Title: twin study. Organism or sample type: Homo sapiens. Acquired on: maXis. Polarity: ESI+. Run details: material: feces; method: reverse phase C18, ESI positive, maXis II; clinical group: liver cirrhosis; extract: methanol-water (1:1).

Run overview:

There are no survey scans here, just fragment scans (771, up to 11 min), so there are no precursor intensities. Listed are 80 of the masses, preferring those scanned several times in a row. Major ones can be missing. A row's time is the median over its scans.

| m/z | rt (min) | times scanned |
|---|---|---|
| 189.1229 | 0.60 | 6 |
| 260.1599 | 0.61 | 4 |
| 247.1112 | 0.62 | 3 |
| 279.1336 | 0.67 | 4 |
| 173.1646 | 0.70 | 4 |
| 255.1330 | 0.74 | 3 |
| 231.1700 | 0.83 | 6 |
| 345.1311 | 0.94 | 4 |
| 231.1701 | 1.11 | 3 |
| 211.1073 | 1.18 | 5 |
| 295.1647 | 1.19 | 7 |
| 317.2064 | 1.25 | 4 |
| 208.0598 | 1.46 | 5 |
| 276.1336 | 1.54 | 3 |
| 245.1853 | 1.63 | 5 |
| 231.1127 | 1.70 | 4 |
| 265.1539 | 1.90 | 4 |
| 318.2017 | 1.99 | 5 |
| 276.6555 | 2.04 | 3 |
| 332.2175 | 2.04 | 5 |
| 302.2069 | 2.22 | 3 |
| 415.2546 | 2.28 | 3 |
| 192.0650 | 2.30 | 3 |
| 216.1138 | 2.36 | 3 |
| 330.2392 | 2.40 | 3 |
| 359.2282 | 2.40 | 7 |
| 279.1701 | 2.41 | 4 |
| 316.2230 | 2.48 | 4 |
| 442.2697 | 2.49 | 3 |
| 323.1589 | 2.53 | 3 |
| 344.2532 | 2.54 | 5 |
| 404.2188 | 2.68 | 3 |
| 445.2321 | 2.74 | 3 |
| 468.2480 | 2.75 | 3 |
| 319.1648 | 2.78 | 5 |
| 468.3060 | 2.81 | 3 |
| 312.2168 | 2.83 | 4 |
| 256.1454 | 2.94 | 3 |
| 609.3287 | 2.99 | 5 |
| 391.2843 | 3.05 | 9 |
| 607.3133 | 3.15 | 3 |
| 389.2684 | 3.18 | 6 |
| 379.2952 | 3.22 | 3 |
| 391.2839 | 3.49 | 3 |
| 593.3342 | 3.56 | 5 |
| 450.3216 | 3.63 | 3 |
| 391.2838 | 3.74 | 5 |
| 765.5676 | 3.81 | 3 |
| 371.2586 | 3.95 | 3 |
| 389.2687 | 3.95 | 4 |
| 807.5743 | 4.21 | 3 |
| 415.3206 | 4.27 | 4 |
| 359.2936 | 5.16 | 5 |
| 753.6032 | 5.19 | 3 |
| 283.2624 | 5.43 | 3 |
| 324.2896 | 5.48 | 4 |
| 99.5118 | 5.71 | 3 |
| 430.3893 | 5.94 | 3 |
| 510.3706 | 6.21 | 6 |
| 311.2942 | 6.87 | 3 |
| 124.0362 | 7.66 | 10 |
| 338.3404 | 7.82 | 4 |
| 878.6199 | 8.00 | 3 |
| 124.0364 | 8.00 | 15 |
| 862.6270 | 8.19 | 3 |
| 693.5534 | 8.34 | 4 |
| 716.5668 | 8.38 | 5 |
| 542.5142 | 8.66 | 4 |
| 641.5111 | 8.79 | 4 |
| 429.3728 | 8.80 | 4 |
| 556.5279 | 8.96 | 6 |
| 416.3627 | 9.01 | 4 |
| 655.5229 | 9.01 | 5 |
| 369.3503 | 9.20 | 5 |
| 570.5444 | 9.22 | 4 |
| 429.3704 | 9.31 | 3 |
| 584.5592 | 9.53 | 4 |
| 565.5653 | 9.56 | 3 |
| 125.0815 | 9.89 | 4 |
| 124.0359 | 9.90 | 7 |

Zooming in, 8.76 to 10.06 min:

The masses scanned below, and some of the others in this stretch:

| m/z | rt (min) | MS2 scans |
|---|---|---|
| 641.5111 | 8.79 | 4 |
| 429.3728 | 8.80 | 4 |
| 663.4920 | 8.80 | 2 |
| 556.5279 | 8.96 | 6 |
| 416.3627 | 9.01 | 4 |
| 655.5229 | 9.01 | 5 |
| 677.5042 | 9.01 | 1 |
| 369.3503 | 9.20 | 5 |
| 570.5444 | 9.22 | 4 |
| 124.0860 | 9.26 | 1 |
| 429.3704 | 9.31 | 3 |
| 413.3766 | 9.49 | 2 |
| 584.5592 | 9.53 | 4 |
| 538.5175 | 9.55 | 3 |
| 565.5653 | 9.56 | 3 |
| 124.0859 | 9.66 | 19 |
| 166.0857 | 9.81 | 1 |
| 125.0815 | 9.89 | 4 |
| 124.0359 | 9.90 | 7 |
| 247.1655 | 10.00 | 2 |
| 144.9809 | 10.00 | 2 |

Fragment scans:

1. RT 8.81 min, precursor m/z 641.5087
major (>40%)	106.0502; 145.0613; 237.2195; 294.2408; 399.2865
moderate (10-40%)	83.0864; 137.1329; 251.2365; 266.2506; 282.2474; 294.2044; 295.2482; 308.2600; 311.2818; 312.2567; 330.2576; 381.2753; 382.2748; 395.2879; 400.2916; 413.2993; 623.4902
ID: C36H69N2O7+; most likely C36H68N2O7 as [M+H]+. No structure assigned. Confidence 1.00. Likely class: Carboxylic acids and derivatives.
Possible structures for C36H68N2O7 [M+H]+ (probability): NAGlySer 15:0/16:0, CCCCCCCCCCCCCCC(=O)OC(CCCCCCCC)CCCCCCC(=O)NCC(=O)NC(CO)C(=O)O: 26% | CC(C)CCCCCCCCCCCC(=O)OC(CCCCCCCCCCC(C)C)CC(=O)NCC(=O)NC(CO)C(=O)O: 14% | CCCCCCCCCCCCCC(=O)OC(CCCCCCCC)CCCCCCCC(=O)NCC(=O)NC(CO)C(=O)O: 11% | CC(C)CCCCCCCCCCCC(CC(=O)NCC(=O)NC(CO)C(=O)O)OC(=O)CCCCCCCCCCC(C)C (in silico): 4% | CCCCCCCCCCCCC(CCCCCCCC(=O)NCC(=O)NC(CO)C(=O)O)OC(=O)CCCCCCCCC: 3% | not listed: 42%
Annotated peaks: 413.2993 C22H41N2O5+ | 399.2865 C21H39N2O5+ | 395.2879 C22H39N2O4+ | 381.2753 C21H37N2O4+ | 312.2567 C21H32N2+• | 294.2408 C18H32NO2+ | 294.2044 C17H28NO3+ | 251.2365 C17H31O+ | 237.2195 C16H29O+ | 145.0613 C5H9N2O3+ | 137.1329 C10H17+ | 106.0502 C3H8NO3+ | 83.0864 C6H11+

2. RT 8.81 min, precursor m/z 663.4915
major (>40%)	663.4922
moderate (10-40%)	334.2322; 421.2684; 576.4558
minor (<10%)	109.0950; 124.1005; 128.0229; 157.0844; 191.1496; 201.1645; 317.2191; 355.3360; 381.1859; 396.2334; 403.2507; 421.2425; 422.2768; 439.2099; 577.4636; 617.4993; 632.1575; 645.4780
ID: Elutes with scan 1, and the two masses fit one molecule, C36H68N2O7, as [M+H]+ there and [M+Na]+ here. That would make the ion C36H68N2NaO7+.
Possible structures for C36H68N2O7 [M+Na]+ (probability): CC(C)CCCCCCCCCCCC(=O)OC(CCCCCCCCCCC(C)C)CC(=O)NCC(=O)NC(CO)C(=O)O: 32% | Topostin D (D640), CCCCCCCCCCCCCC(CC(=O)NCC(=O)NC(CO)C(=O)O)OC(=O)CCCCCCCCCCCC(C)C: 11% | not listed: 57%
Annotated peaks: 663.4922 C36H68N2NaO7+ (precursor) | 645.4780 C36H66N2NaO6+ (loss of H2O) | 421.2684 C21H38N2NaO5+ | 421.2425 C21H36NNaO6+• | 381.1859 C18H30NaO7+ | 355.3360 C26H43+ | 334.2322 C18H33NNaO3+ | 201.1645 C15H21+ | 157.0844 C8H13O3+

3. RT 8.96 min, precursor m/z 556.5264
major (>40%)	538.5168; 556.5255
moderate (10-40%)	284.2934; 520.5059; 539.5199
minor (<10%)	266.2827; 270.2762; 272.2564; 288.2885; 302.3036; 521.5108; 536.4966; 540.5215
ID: Probably Cer 34:0;O3, C34H69NO4, as [M+H]+. Confidence 0.85.
Annotated peaks: 556.5255 C34H70NO4+ (precursor) | 538.5168 C34H68NO3+ (loss of H2O) | 520.5059 C34H66NO2+ (loss of 2 H2O) | 302.3036 C18H40NO2+ | 288.2885 C17H38NO2+ | 284.2934 C18H38NO+ | 272.2564 C16H34NO2+ | 270.2762 C17H36NO+ | 266.2827 C18H36N+

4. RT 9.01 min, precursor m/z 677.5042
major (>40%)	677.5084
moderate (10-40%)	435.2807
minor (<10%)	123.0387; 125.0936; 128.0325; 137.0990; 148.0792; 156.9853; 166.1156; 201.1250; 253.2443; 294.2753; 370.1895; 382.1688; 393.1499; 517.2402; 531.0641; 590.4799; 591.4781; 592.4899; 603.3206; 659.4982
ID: C37H70N2NaO7+; most likely C37H70N2O7 as [M+Na]+. No structure assigned. Confidence 0.86. Likely class: Carboxylic acids and derivatives. A better scan would help confirm this.
Possible structures for C37H70N2O7 [M+Na]+ (probability): CC(C)CCCCCCCCCCCC(=O)OC(CCCCCCCCCCCC(C)C)CC(=O)NCC(=O)NC(CO)C(=O)O: 39% | NAGlySer 15:0/17:0, CCCCCCCCCCCCCCC(=O)OC(CCCCCCCC)CCCCCCCC(=O)NCC(=O)NC(CO)C(=O)O: 6% | CCCC(C)CCCCCCCCCC(CC(=O)NCC(=O)NC(CO)C(=O)O)OC(=O)CCCCCCCCCCCC(C)C: 4% | not listed: 51%
Annotated peaks: 677.5084 C37H70N2NaO7+ (precursor) | 659.4982 C37H68N2NaO6+ (loss of H2O) | 590.4799 C36H64NO5+ | 435.2807 C22H40N2NaO5+ | 382.1688 C16H27N2NaO7+• | 294.2753 C17H37NNaO+ | 201.1250 C12H18NaO+ | 156.9853 C2H2N2NaO5+ | 125.0936 C6H14NaO+ | 123.0387 C2H7N2O4+

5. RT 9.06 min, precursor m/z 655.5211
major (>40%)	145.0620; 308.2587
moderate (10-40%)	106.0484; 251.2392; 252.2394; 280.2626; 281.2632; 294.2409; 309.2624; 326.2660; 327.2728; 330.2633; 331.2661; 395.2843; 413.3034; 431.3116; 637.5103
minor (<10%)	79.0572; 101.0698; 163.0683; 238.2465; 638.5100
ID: Elutes with scan 4, and together they fit one molecule, C37H70N2O7, as [M+Na]+ there and [M+H]+ here. The ion is then C37H71N2O7+.
Annotated peaks: 637.5103 C37H69N2O6+ (loss of H2O) | 431.3116 C22H43N2O6+ | 330.2633 C18H36NO4+ | 326.2660 C19H36NO3+ | 308.2587 C19H34NO2+ | 294.2409 C18H32NO2+ | 280.2626 C18H34NO+ | 106.0484 C3H8NO3+ | 101.0698 C4H9N2O+

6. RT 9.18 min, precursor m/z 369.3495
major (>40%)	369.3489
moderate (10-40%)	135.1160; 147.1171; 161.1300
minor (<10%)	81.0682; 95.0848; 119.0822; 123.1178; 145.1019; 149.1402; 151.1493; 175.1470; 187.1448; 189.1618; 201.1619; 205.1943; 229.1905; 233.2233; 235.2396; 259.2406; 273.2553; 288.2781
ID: Ion formula probably C27H45+. Possibly formed in the source.

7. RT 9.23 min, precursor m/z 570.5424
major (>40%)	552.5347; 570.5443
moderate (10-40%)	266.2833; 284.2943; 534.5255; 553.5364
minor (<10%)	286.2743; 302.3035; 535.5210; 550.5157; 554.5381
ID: Tentatively the lipid Cer 35:0;O3 (C35H71NO4, [M+H]+). Confidence 0.51.
Annotated peaks: 570.5443 C35H72NO4+ (precursor) | 552.5347 C35H70NO3+ (loss of H2O) | 534.5255 C35H68NO2+ (loss of 2 H2O) | 302.3035 C18H40NO2+ | 286.2743 C17H36NO2+ | 284.2943 C18H38NO+ | 266.2833 C18H36N+

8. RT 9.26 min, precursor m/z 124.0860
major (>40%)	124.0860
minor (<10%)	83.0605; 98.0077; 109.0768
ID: Ion formula probably C6H10N3+.

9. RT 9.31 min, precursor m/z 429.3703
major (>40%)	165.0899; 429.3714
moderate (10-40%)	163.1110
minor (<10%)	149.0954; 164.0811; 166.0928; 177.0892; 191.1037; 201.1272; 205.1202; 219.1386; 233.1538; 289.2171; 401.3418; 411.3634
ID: C29H49O2+; most likely C29H48O2 as [M+H]+. No structure assigned. Confidence 0.72. Likely class: Prenol lipids.
Annotated peaks: 429.3714 C29H49O2+ (precursor) | 411.3634 C29H47O+ (loss of H2O) | 401.3418 C27H45O2+ (loss of C2H4) | 289.2171 C19H29O2+ | 233.1538 C15H21O2+ | 219.1386 C14H19O2+ | 205.1202 C13H17O2+ | 201.1272 C14H17O+ | 177.0892 C11H13O2+ | 165.0899 C10H13O2+ | 163.1110 C11H15O+ | 149.0954 C10H13O+

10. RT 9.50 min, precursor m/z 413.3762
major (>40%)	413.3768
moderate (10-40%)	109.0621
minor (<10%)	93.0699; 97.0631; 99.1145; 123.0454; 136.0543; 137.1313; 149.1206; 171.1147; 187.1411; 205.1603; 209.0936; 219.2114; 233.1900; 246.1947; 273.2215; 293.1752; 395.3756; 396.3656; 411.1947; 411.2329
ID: The ion is C29H49O+. A better scan would help confirm this.

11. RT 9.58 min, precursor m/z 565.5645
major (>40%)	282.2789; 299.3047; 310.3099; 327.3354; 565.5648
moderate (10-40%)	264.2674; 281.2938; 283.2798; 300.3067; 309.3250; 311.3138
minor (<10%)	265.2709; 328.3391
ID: [M+H]+ of C36H72N2O2; probably N-[2-(hexadecanoylamino)ethyl]octadecanamide, CCCCCCCCCCCCCCCCCC(=O)NCCNC(=O)CCCCCCCCCCCCCCC or a near isomer. Confidence 0.72.
Annotated peaks: 565.5648 C36H73N2O2+ (precursor) | 327.3354 C20H43N2O+ | 310.3099 C20H40NO+ | 309.3250 C20H41N2+ | 299.3047 C18H39N2O+ | 282.2789 C18H36NO+ | 281.2938 C18H37N2+ | 264.2674 C18H34N+

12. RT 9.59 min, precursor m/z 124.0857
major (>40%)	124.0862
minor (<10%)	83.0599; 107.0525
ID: Ion formula probably C6H10N3+. A better scan would help confirm this. Confidence 0.88.
Annotated peaks: 124.0862 C6H10N3+ (precursor) | 83.0599 C4H7N2+ (loss of C2H3N)

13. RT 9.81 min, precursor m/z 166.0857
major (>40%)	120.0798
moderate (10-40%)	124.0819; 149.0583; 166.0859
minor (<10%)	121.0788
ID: Tentatively Phenylalanine, NC(Cc1ccccc1)C(=O)O or a related isomer (C9H11NO2, [M+H]+). Confidence 0.51. Likely class: Carboxylic acids and derivatives.
Possible structures for C9H11NO2 [M+H]+ (probability): Phenylalanine, NC(Cc1ccccc1)C(=O)O: 43% | not listed: 57%
Annotated peaks: 166.0859 C9H12NO2+ (precursor) | 149.0583 C9H9O2+ (loss of NH3) | 120.0798 C8H10N+ (loss of CH2O2)

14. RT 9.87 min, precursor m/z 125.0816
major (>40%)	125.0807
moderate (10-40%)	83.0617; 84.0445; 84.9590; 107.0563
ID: Ion formula probably C5H9N4+. A better scan would help confirm this.

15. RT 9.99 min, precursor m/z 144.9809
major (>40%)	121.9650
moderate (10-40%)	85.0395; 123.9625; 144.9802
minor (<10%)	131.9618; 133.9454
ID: Reads as inorganic or metal-containing ion. Confidence 0.80.

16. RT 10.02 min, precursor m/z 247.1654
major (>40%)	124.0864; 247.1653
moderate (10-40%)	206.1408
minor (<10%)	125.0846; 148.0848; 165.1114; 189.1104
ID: Ion formula probably C12H19N6+. A better scan would help confirm this. Confidence 0.89.
Annotated peaks: 247.1653 C12H19N6+ (precursor) | 206.1408 C10H16N5+ (loss of C2H3N) | 124.0864 C6H10N3+

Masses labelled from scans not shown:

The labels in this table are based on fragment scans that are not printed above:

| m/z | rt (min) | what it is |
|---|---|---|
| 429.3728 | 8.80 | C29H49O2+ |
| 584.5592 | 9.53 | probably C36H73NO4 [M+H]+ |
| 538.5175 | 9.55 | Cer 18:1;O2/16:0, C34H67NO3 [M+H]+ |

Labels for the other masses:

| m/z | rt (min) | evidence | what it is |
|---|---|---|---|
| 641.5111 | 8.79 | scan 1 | probably C36H68N2O7 [M+H]+ |
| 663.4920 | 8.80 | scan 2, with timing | probably [M+Na]+ of the molecule that gives 641.5111 (C36H68N2O7) |
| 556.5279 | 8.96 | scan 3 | likely Cer 34:0;O3, C34H69NO4 [M+H]+ |
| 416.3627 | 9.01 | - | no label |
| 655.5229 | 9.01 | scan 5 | probably C37H70N2O7 [M+H]+ |
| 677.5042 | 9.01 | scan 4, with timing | probably [M+Na]+ of the molecule that gives 655.5229 (C37H70N2O7) |
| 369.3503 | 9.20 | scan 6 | tentatively C27H45+ |
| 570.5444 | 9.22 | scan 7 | tentatively Cer 35:0;O3, C35H71NO4 [M+H]+ |
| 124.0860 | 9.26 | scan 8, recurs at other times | tentatively C6H10N3+ (perhaps background, or a peak's tail) |
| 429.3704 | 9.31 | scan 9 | probably C29H48O2 [M+H]+ |
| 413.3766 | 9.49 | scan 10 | probably C29H49O+ |
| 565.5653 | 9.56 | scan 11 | likely N-[2-(hexadecanoylamino)ethyl]octadecanamide or an isomer, C36H72N2O2 [M+H]+, usually a lab contaminant |
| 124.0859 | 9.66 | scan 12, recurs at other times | tentatively C6H10N3+ (perhaps background, or a peak's tail) |
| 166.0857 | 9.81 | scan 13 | tentatively Phenylalanine or an isomer, C9H11NO2 [M+H]+ |
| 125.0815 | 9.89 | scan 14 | tentatively C5H9N4+ |
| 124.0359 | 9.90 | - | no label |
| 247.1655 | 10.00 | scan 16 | tentatively C12H19N6+ |
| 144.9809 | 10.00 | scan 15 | probably an inorganic or metal-containing ion |

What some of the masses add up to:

- At 8.79 min, 2 masses probably come from one molecule, C36H68N2O7: 641.5111 [M+H]+ and 663.4920 [M+Na]+.
- At 9.01 min, 2 masses probably come from one molecule, C37H70N2O7: 655.5229 [M+H]+ and 677.5042 [M+Na]+.